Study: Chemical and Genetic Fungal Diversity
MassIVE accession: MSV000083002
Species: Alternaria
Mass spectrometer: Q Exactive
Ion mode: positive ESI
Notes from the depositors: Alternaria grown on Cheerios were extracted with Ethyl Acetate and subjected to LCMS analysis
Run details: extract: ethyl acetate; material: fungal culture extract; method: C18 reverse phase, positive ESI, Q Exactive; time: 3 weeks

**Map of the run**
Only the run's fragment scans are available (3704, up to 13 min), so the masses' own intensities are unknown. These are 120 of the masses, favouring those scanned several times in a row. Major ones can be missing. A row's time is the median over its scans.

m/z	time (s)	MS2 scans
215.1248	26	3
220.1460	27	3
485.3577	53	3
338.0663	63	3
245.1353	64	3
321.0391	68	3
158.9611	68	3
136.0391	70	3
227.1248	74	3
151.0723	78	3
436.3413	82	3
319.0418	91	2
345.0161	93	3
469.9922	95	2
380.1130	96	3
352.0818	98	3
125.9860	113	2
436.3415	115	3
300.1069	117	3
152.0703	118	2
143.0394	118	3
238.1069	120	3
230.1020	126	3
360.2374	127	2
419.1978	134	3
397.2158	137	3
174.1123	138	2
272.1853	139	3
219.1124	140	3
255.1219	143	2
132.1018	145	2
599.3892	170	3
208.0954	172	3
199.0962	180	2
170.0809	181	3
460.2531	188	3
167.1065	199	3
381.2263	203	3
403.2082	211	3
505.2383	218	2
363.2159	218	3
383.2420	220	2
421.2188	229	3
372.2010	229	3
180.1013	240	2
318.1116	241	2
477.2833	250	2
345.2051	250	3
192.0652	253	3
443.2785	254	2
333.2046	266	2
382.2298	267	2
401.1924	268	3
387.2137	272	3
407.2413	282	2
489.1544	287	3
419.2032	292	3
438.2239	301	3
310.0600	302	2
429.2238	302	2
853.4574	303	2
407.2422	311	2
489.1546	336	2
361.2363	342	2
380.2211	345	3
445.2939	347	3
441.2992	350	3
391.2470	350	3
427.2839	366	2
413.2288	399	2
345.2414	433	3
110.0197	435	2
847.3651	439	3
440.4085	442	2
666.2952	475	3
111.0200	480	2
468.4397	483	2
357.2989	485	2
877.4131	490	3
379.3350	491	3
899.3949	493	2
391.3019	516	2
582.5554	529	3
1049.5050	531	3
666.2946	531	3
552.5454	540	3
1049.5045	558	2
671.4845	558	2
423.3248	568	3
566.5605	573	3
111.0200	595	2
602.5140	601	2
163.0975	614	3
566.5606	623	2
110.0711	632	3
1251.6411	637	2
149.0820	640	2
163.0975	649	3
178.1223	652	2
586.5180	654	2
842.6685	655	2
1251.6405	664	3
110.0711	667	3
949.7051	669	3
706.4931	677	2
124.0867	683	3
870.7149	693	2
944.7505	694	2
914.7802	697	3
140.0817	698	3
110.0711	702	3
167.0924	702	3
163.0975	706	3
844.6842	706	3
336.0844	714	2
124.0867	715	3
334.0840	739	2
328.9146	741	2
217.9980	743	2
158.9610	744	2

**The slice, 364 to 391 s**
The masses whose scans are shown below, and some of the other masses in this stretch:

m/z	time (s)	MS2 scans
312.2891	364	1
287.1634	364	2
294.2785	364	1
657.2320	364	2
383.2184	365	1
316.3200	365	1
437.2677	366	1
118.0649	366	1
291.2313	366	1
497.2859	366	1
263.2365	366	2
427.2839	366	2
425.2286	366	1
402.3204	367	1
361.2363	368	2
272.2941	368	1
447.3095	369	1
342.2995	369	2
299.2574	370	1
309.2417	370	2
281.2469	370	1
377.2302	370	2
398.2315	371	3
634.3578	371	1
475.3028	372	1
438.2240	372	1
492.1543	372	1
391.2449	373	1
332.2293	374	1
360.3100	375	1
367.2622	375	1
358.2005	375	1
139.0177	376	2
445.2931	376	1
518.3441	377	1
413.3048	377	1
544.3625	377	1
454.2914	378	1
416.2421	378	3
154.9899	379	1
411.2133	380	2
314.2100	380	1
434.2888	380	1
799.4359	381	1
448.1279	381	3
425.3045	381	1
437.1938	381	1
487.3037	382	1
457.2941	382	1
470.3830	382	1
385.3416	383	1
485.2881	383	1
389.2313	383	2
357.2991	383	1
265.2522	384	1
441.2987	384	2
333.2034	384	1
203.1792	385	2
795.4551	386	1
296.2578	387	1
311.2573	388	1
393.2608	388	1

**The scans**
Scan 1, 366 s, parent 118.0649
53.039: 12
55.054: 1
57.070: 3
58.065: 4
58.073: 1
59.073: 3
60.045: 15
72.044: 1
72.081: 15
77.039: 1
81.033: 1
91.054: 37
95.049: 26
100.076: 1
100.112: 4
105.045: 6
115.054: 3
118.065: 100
Ion formula C8H8N+; adduct and structure open. A better scan would help confirm this.

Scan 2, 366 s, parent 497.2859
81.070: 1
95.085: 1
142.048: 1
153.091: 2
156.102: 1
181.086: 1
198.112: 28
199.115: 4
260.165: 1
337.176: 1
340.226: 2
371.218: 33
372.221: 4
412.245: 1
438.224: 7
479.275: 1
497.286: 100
Ion formula C28H42NaO6+; adduct and structure open. A better scan would help confirm this.

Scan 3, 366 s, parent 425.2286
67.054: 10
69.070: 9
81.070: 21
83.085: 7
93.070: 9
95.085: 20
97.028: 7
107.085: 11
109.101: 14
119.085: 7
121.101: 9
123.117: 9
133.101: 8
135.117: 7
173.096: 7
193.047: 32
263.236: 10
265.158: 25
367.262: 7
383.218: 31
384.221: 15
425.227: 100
C24H34NaO5+; most likely C24H34O5 as [M+Na]+. No structure assigned. A better scan would help confirm this.
Assigned peaks:
m/z 67.054 C5H7+
m/z 69.070 C5H9+
m/z 81.070 C6H9+
m/z 83.085 C6H11+
m/z 93.070 C7H9+
m/z 95.085 C7H11+
m/z 97.028 C5H5O2+
m/z 107.085 C8H11+
m/z 109.101 C8H13+
m/z 119.085 C9H11+
m/z 123.117 C9H15+
m/z 133.101 C10H13+
m/z 135.117 C10H15+
m/z 173.096 C12H13O+
m/z 193.047 C8H10NaO4+
m/z 263.236 C18H31O+
m/z 265.158 C19H21O+
m/z 383.218 C22H32NaO4+ loss of C2H2O
m/z 425.227 precursor
Chance of each structure for C24H34O5 [M+Na]+:
14% Gamabufotalin, CC12CCC(O)CC1CCC1C2C(O)CC2(C)C(c3ccc(=O)oc3)CCC12O
7% Telocinobufagin, CC12CCC(O)CC1(O)CCC1C2CCC2(C)C(c3ccc(=O)oc3)CCC12O
79% something else

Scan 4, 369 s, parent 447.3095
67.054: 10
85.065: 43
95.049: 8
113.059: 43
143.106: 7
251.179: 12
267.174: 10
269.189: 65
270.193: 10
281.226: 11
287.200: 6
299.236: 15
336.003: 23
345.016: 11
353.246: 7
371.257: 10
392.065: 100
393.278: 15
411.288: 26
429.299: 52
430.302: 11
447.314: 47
Ion formula C27H43O5+; adduct and structure open. Likely class: Steroids and steroid derivatives.
Assigned peaks:
m/z 67.054 C5H7+
m/z 85.065 C5H9O+
m/z 95.049 C6H7O+
m/z 113.059 C6H9O2+
m/z 143.106 C8H15O2+
m/z 269.189 C19H25O+
m/z 281.226 C21H29+
m/z 287.200 C19H27O2+
m/z 299.236 C21H31O+
m/z 353.246 C24H33O2+
m/z 371.257 C24H35O3+ loss of C3H8O2
m/z 393.278 C27H37O2+ loss of 3 H2O
m/z 411.288 C27H39O3+ loss of 2 H2O
m/z 429.299 C27H41O4+ loss of H2O
m/z 447.314 precursor

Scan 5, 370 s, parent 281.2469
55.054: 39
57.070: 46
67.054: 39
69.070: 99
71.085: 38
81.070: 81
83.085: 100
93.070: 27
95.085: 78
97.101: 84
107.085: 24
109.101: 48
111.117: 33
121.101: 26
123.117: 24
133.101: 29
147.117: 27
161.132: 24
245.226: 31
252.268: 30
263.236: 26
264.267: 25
Ion formula C18H33O2+; adduct and structure open. Likely class: Fatty Acyls.
Assigned peaks:
m/z 55.054 C4H7+
m/z 57.070 C4H9+
m/z 67.054 C5H7+
m/z 69.070 C5H9+
m/z 71.085 C5H11+
m/z 81.070 C6H9+
m/z 83.085 C6H11+
m/z 93.070 C7H9+
m/z 95.085 C7H11+
m/z 97.101 C7H13+
m/z 107.085 C8H11+
m/z 109.101 C8H13+
m/z 111.117 C8H15+
m/z 123.117 C9H15+
m/z 133.101 C10H13+
m/z 147.117 C11H15+
m/z 245.226 C18H29+ loss of 2 H2O
m/z 263.236 C18H31O+ loss of H2O

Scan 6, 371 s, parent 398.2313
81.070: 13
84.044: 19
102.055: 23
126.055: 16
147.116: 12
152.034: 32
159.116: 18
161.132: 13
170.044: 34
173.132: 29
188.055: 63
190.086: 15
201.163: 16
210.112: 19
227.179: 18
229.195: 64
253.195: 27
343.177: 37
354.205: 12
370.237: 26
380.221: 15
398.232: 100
Ion formula C24H32NO4+; adduct and structure open. Likely class: Pyrrolines.
Assigned peaks:
m/z 81.070 C6H9+
m/z 84.044 C4H6NO+
m/z 102.055 C4H8NO2+
m/z 126.055 C6H8NO2+
m/z 147.116 C11H15+
m/z 152.034 C7H6NO3+
m/z 159.116 C12H15+
m/z 161.132 C12H17+
m/z 170.044 C7H8NO4+
m/z 173.132 C13H17+
m/z 190.086 C11H12NO2+
m/z 201.163 C15H21+
m/z 210.112 C11H16NO3+
m/z 227.179 C17H23+
m/z 229.195 C17H25+
m/z 253.195 C19H25+
m/z 343.177 C20H25NO4+•
m/z 354.205 C22H28NO3+ loss of C2H4O
m/z 370.237 C23H32NO3+ loss of CO
m/z 380.221 C24H30NO3+ loss of H2O
m/z 398.232 precursor

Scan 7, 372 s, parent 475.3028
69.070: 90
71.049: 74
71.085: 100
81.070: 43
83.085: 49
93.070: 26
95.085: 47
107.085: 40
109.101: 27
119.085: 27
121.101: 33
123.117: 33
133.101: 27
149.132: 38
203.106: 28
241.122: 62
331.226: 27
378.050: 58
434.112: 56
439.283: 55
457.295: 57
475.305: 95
Ion formula C28H43O6+; adduct and structure open.
Assigned peaks:
m/z 69.070 C5H9+
m/z 71.049 C4H7O+
m/z 71.085 C5H11+
m/z 81.070 C6H9+
m/z 83.085 C6H11+
m/z 93.070 C7H9+
m/z 95.085 C7H11+
m/z 107.085 C8H11+
m/z 109.101 C8H13+
m/z 119.085 C9H11+
m/z 123.117 C9H15+
m/z 133.101 C10H13+
m/z 149.132 C11H17+
m/z 203.106 C13H15O2+
m/z 241.122 C16H17O2+
m/z 331.226 C21H31O3+
m/z 439.283 C28H39O4+ loss of 2 H2O
m/z 457.295 C28H41O5+ loss of H2O
m/z 475.305 precursor

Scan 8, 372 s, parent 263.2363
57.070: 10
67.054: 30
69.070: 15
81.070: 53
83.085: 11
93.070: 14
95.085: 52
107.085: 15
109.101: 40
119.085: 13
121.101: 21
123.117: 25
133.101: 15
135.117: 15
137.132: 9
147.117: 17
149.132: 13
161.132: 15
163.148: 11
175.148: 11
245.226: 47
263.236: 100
Ion formula C18H31O+; adduct and structure open.
Assigned peaks:
m/z 57.070 C4H9+
m/z 67.054 C5H7+
m/z 69.070 C5H9+
m/z 81.070 C6H9+
m/z 83.085 C6H11+
m/z 93.070 C7H9+
m/z 95.085 C7H11+
m/z 107.085 C8H11+
m/z 109.101 C8H13+
m/z 119.085 C9H11+
m/z 123.117 C9H15+
m/z 133.101 C10H13+
m/z 135.117 C10H15+
m/z 137.132 C10H17+
m/z 147.117 C11H15+
m/z 149.132 C11H17+
m/z 161.132 C12H17+
m/z 163.148 C12H19+
m/z 175.148 C13H19+ loss of C5H12O
m/z 245.226 C18H29+ loss of H2O
m/z 263.236 precursor

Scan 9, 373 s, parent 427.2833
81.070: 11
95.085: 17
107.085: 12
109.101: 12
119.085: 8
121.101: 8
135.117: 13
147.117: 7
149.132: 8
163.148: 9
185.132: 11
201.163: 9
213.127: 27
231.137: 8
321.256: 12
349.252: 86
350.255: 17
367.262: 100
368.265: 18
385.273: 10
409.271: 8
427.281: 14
Level 3: related to the [M+H]+ ion of 1-Naphthalenepentanoic acid, decahydro-5-(methoxycarbonyl)-beta,5,8a-trimethyl-2-methylene-, C=C1CCC2C(C)(C(=O)OC)CCCC2(C)C1CCC(C)CC(=O)O, with +C6H4 (+76.0313 Da). 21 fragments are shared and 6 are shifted. That gives C27H38O4 ([M+H]+). The scaffold is a hypothesis.
Assigned peaks:
m/z 81.070 C6H9+
m/z 95.085 C7H11+
m/z 107.085 C8H11+
m/z 109.101 C8H13+
m/z 119.085 C9H11+
m/z 135.117 C10H15+
m/z 147.117 C11H15+
m/z 149.132 C11H17+
m/z 163.148 C12H19+
m/z 185.132 C14H17+
m/z 321.256 C24H33+
m/z 349.252 C25H33O+ loss of C2H6O3
m/z 367.262 C25H35O2+ loss of C2H4O2
m/z 427.281 precursor

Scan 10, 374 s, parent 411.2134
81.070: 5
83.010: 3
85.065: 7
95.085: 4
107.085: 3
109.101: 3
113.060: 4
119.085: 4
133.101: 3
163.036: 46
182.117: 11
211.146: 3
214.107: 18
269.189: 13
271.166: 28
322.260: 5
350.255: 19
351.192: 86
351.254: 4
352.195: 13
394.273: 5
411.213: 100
C23H32NaO5+; most likely C23H32O5 as [M+Na]+. No structure assigned.
Assigned peaks:
m/z 81.070 C6H9+
m/z 85.065 C5H9O+
m/z 95.085 C7H11+
m/z 113.060 C6H9O2+
m/z 119.085 C9H11+
m/z 163.036 C7H8NaO3+
m/z 269.189 C19H25O+
m/z 271.166 C16H24NaO2+
m/z 351.192 C21H28NaO3+ loss of C2H4O2
m/z 411.213 precursor

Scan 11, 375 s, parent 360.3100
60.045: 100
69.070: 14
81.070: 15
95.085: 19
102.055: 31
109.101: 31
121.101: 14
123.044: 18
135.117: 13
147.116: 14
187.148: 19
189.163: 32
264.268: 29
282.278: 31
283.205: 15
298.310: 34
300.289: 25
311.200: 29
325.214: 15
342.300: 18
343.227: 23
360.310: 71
Ion formula C20H42NO4+; adduct and structure open.
Assigned peaks:
m/z 60.045 C2H6NO+
m/z 69.070 C5H9+
m/z 81.070 C6H9+
m/z 95.085 C7H11+
m/z 102.055 C4H8NO2+
m/z 109.101 C8H13+
m/z 123.044 C7H7O2+
m/z 135.117 C10H15+
m/z 147.116 C11H15+
m/z 187.148 C14H19+
m/z 189.163 C14H21+
m/z 264.268 C18H34N+
m/z 282.278 C18H36NO+ loss of C2H6O3
m/z 298.310 C19H40NO+ loss of CH2O3
m/z 300.289 C18H38NO2+ loss of C2H4O2
m/z 342.300 C20H40NO3+ loss of H2O
m/z 360.310 precursor

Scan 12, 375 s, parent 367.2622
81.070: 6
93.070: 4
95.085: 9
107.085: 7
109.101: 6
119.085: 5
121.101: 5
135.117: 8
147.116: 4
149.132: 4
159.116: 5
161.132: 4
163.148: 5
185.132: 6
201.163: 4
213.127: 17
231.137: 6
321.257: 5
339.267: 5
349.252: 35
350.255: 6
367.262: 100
Ion formula C25H35O2+; adduct and structure open. Likely class: Prenol lipids.
Assigned peaks:
m/z 81.070 C6H9+
m/z 93.070 C7H9+
m/z 95.085 C7H11+
m/z 107.085 C8H11+
m/z 109.101 C8H13+
m/z 119.085 C9H11+
m/z 135.117 C10H15+
m/z 147.116 C11H15+
m/z 149.132 C11H17+
m/z 159.116 C12H15+
m/z 161.132 C12H17+
m/z 163.148 C12H19+
m/z 185.132 C14H17+
m/z 201.163 C15H21+
m/z 213.127 C15H17O+
m/z 231.137 C15H19O2+
m/z 321.257 C24H33+ loss of CH2O2
m/z 339.267 C24H35O+ loss of CO
m/z 349.252 C25H33O+ loss of H2O
m/z 367.262 precursor

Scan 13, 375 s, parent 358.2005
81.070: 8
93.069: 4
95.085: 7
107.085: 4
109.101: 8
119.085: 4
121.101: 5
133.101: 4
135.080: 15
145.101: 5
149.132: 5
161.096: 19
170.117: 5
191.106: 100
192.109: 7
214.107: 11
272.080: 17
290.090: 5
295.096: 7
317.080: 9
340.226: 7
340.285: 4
[M+NH4]+ of C21H24O4: Bisphenol A diglycidyl ether, CC(C)(c1ccc(OCC2CO2)cc1)c1ccc(OCC2CO2)cc1, or an isomer much like it. Likely class: Benzene and substituted derivatives.
Assigned peaks:
m/z 81.070 C6H9+
m/z 93.069 C7H9+
m/z 95.085 C7H11+
m/z 107.085 C8H11+
m/z 109.101 C8H13+
m/z 119.085 C9H11+
m/z 133.101 C10H13+
m/z 135.080 C9H11O+
m/z 145.101 C11H13+
m/z 149.132 C11H17+
m/z 161.096 C11H13O+
m/z 170.117 C9H16NO2+
m/z 191.106 C12H15O2+
m/z 214.107 C10H16NO4+
Chance of each structure for C21H24O4 [M+NH4]+:
48% Bisphenol A diglycidyl ether, CC(C)(c1ccc(OCC2CO2)cc1)c1ccc(OCC2CO2)cc1
7% CC(C)(c1ccc(O)c(CC2CO2)c1)c1ccc(O)c(CC2CO2)c1
3% CC(C)(c1ccc(OCC2CO2)cc1)c1ccc(OC2COC2)cc1
42% something else

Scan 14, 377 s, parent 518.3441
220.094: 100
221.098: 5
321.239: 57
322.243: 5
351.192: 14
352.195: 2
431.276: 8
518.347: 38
Ion formula probably C28H49NNaO6+.
Assigned peaks:
m/z 220.094 C10H15NNaO3+
m/z 321.239 C18H34NaO3+
m/z 431.276 C24H40NaO5+ loss of C4H9NO
m/z 518.347 precursor

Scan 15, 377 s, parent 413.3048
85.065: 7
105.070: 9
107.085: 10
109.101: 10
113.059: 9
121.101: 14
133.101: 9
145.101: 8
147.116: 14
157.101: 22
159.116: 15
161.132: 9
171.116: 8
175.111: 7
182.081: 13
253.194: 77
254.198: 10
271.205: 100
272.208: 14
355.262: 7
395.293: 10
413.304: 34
Ion formula C27H41O3+; adduct and structure open.
Assigned peaks:
m/z 85.065 C5H9O+
m/z 105.070 C8H9+
m/z 107.085 C8H11+
m/z 109.101 C8H13+
m/z 113.059 C6H9O2+
m/z 133.101 C10H13+
m/z 145.101 C11H13+
m/z 147.116 C11H15+
m/z 157.101 C12H13+
m/z 159.116 C12H15+
m/z 161.132 C12H17+
m/z 171.116 C13H15+
m/z 175.111 C12H15O+
m/z 253.194 C19H25+
m/z 271.205 C19H27O+
m/z 355.262 C24H35O2+ loss of C3H6O
m/z 395.293 C27H39O2+ loss of H2O
m/z 413.304 precursor

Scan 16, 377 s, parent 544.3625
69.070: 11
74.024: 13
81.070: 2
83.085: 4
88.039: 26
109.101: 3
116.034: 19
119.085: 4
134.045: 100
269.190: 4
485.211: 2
Ion formula probably C32H50NO6+. This ion alone may not settle the call.
Assigned peaks:
m/z 69.070 C5H9+
m/z 74.024 C2H4NO2+
m/z 88.039 C3H6NO2+
m/z 116.034 C4H6NO3+
m/z 134.045 C4H8NO4+

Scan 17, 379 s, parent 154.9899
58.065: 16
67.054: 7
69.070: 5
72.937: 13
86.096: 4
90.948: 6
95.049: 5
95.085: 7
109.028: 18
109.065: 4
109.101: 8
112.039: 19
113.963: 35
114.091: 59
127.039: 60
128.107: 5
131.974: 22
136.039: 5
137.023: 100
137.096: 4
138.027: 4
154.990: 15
Likely iron adduct ion: FeC4H7N2O+. A better scan would help confirm this.

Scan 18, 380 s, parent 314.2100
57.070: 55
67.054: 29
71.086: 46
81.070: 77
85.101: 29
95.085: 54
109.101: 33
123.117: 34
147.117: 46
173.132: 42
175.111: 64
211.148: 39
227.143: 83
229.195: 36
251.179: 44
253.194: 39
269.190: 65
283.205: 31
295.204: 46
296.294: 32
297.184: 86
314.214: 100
Mass differences fit NH3 to 297.184, CH3NO to 269.190. Formula candidates: C20H28NO2+, score 0.65. Assuming C20H28NO2+: fragment formulas: 297.184 C20H25O2+, 269.190 C19H25O+, 253.194 C19H25+, 251.179 C19H23+, 229.195 C17H25+, 227.143 C16H19O+, 211.148 C16H19+, 175.111 C12H15O+, 173.132 C13H17+, 147.117 C11H15+, 123.117 C9H15+, 109.101 C8H13+, 95.085 C7H11+, 85.101 C6H13+, 81.070 C6H9+, 71.086 C5H11+, 67.054 C5H7+, 57.070 C4H9+.

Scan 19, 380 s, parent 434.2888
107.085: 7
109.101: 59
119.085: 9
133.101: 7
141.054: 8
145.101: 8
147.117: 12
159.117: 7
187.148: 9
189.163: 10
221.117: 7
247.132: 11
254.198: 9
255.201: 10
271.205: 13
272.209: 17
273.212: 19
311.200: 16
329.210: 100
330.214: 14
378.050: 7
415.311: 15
C25H40NO5+; most likely C25H36O5 as [M+NH4]+. No structure assigned.
Assigned peaks:
m/z 107.085 C8H11+
m/z 109.101 C8H13+
m/z 119.085 C9H11+
m/z 133.101 C10H13+
m/z 141.054 C7H9O3+
m/z 145.101 C11H13+
m/z 147.117 C11H15+
m/z 159.117 C12H15+
m/z 187.148 C14H19+
m/z 189.163 C14H21+
m/z 221.117 C13H17O3+
m/z 247.132 C15H19O3+
m/z 271.205 C19H27O+
m/z 329.210 C21H29O3+

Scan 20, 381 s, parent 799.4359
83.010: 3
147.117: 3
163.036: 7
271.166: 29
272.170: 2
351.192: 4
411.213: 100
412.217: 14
Elutes with scan 10, and the two masses fit one molecule, C23H32O5, as [M+Na]+ there and [2M+Na]+ here. That would make the ion C46H64NaO10+.
Assigned peaks:
m/z 163.036 C7H8NaO3+
m/z 271.166 C16H24NaO2+
m/z 411.213 C23H32NaO5+

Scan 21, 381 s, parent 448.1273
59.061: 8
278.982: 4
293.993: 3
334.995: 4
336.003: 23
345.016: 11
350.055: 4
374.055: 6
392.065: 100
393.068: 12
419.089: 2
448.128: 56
Likely metal adduct ion.

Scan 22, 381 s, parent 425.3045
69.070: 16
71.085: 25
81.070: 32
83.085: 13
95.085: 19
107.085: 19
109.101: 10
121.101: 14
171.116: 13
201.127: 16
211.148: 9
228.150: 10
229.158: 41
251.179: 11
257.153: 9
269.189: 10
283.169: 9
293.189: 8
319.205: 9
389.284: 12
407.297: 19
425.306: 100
Ion formula probably C28H41O3+. A better scan would help confirm this.
Assigned peaks:
m/z 69.070 C5H9+
m/z 71.085 C5H11+
m/z 81.070 C6H9+
m/z 83.085 C6H11+
m/z 95.085 C7H11+
m/z 107.085 C8H11+
m/z 109.101 C8H13+
m/z 171.116 C13H15+
m/z 201.127 C14H17O+
m/z 211.148 C16H19+
m/z 228.150 C16H20O+•
m/z 229.158 C16H21O+
m/z 251.179 C19H23+
m/z 257.153 C17H21O2+
m/z 269.189 C19H25O+
m/z 283.169 C19H23O2+
m/z 293.189 C21H25O+
m/z 389.284 C28H37O+ loss of 2 H2O
m/z 425.306 precursor

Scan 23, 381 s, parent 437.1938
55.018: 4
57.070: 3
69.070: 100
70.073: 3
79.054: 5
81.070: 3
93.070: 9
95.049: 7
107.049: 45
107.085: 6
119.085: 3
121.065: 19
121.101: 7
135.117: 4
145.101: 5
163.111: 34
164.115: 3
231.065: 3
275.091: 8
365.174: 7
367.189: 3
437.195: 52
Ion formula probably C26H29O6+.
Assigned peaks:
m/z 69.070 C5H9+
m/z 79.054 C6H7+
m/z 93.070 C7H9+
m/z 95.049 C6H7O+
m/z 107.049 C7H7O+
m/z 107.085 C8H11+
m/z 121.065 C8H9O+
m/z 135.117 C10H15+
m/z 145.101 C11H13+
m/z 163.111 C11H15O+
m/z 275.091 C15H15O5+
m/z 365.174 C23H25O4+ loss of C3H4O2
m/z 437.195 precursor

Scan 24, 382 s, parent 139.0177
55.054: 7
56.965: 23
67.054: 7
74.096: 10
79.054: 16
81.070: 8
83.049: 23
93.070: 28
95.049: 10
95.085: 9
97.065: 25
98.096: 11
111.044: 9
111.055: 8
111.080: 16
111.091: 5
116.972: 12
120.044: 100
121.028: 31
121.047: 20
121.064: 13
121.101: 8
Likely calcium adduct ion: CaC4H7N2O+. A better scan would help confirm this.

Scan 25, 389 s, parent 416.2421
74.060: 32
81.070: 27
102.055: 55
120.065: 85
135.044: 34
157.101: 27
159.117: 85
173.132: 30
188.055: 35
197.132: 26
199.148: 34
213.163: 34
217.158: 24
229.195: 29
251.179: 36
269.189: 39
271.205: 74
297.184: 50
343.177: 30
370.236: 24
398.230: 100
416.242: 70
Ion formula C24H34NO5+; adduct and structure open.
Assigned peaks:
m/z 74.060 C3H8NO+
m/z 81.070 C6H9+
m/z 102.055 C4H8NO2+
m/z 120.065 C4H10NO3+
m/z 135.044 C8H7O2+
m/z 157.101 C12H13+
m/z 159.117 C12H15+
m/z 173.132 C13H17+
m/z 188.055 C7H10NO5+
m/z 197.132 C15H17+
m/z 199.148 C15H19+
m/z 213.163 C16H21+
m/z 217.158 C15H21O+
m/z 229.195 C17H25+
m/z 251.179 C19H23+
m/z 269.189 C19H25O+
m/z 271.205 C19H27O+
m/z 297.184 C20H25O2+
m/z 343.177 C20H25NO4+•
m/z 370.236 C23H32NO3+ loss of CH2O2
m/z 416.242 precursor

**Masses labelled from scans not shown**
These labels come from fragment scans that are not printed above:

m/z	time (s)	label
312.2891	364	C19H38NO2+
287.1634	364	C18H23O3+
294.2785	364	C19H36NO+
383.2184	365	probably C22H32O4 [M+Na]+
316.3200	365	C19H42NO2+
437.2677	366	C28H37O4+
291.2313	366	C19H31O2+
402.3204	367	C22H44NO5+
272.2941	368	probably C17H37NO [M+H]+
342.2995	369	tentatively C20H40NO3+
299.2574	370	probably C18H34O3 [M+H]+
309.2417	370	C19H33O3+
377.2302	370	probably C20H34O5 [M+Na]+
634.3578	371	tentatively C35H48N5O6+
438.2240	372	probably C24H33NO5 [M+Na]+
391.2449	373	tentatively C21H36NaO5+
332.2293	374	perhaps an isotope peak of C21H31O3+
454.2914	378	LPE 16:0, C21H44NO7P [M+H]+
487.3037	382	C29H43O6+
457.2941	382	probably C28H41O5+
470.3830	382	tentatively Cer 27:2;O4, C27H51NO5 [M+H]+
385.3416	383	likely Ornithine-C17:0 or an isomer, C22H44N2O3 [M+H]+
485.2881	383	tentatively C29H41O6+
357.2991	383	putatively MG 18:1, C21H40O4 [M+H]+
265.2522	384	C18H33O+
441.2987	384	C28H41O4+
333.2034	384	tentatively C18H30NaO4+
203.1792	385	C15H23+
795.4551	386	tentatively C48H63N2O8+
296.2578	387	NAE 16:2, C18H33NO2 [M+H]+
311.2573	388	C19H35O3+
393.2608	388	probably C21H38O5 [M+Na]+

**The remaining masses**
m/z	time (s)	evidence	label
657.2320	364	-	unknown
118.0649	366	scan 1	probably C8H8N+
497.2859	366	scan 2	probably C28H42NaO6+
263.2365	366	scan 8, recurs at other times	C18H31O+ (perhaps background, or a peak's tail)
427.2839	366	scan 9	probably C27H38O4 [M+H]+
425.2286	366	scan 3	probably C24H34O5 [M+Na]+
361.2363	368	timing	probably [M+H]+ of the molecule that gives 383.2184 (C22H32O4)
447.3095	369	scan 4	C27H43O5+
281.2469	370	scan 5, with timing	probably [M+H-H2O]+ of the molecule that gives 299.2574 (C18H34O3)
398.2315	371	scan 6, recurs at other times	C24H32NO4+ (perhaps background, or a peak's tail)
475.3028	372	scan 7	C28H43O6+
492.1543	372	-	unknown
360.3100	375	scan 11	C20H42NO4+
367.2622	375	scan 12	C25H35O2+
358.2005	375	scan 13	Bisphenol A diglycidyl ether or an isomer, C21H24O4 [M+NH4]+, usually a lab contaminant
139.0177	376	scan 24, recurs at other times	probably a calcium adduct ion (perhaps background, or a peak's tail)
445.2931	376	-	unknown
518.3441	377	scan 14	tentatively C28H49NNaO6+
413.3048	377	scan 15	C27H41O3+
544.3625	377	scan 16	tentatively C32H50NO6+
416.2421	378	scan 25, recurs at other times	C24H34NO5+ (perhaps background, or a peak's tail)
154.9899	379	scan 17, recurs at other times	probably an iron adduct ion (perhaps background, or a peak's tail)
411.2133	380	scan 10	probably C23H32O5 [M+Na]+
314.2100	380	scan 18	unknown
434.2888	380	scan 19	probably C25H36O5 [M+NH4]+
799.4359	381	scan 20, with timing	probably [2M+Na]+ of the molecule that gives 411.2133 (C23H32O5)
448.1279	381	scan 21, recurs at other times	probably a metal adduct ion (perhaps background, or a peak's tail)
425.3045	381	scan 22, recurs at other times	tentatively C28H41O3+ (perhaps background, or a peak's tail)
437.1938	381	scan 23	tentatively C26H29O6+
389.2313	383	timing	probably [M+H]+ of the molecule that gives 411.2133 (C23H32O5)

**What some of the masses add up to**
- At 365 s, 2 masses probably come from one molecule, C22H32O4: 383.2184 [M+Na]+ and 361.2363 [M+H]+.
- At 370 s, 2 masses probably come from one molecule, C18H34O3: 299.2574 [M+H]+ and 281.2469 [M+H-H2O]+.
- At 380 s, 3 masses probably come from one molecule, C23H32O5: 411.2133 [M+Na]+, 389.2313 [M+H]+ and 799.4359 [2M+Na]+.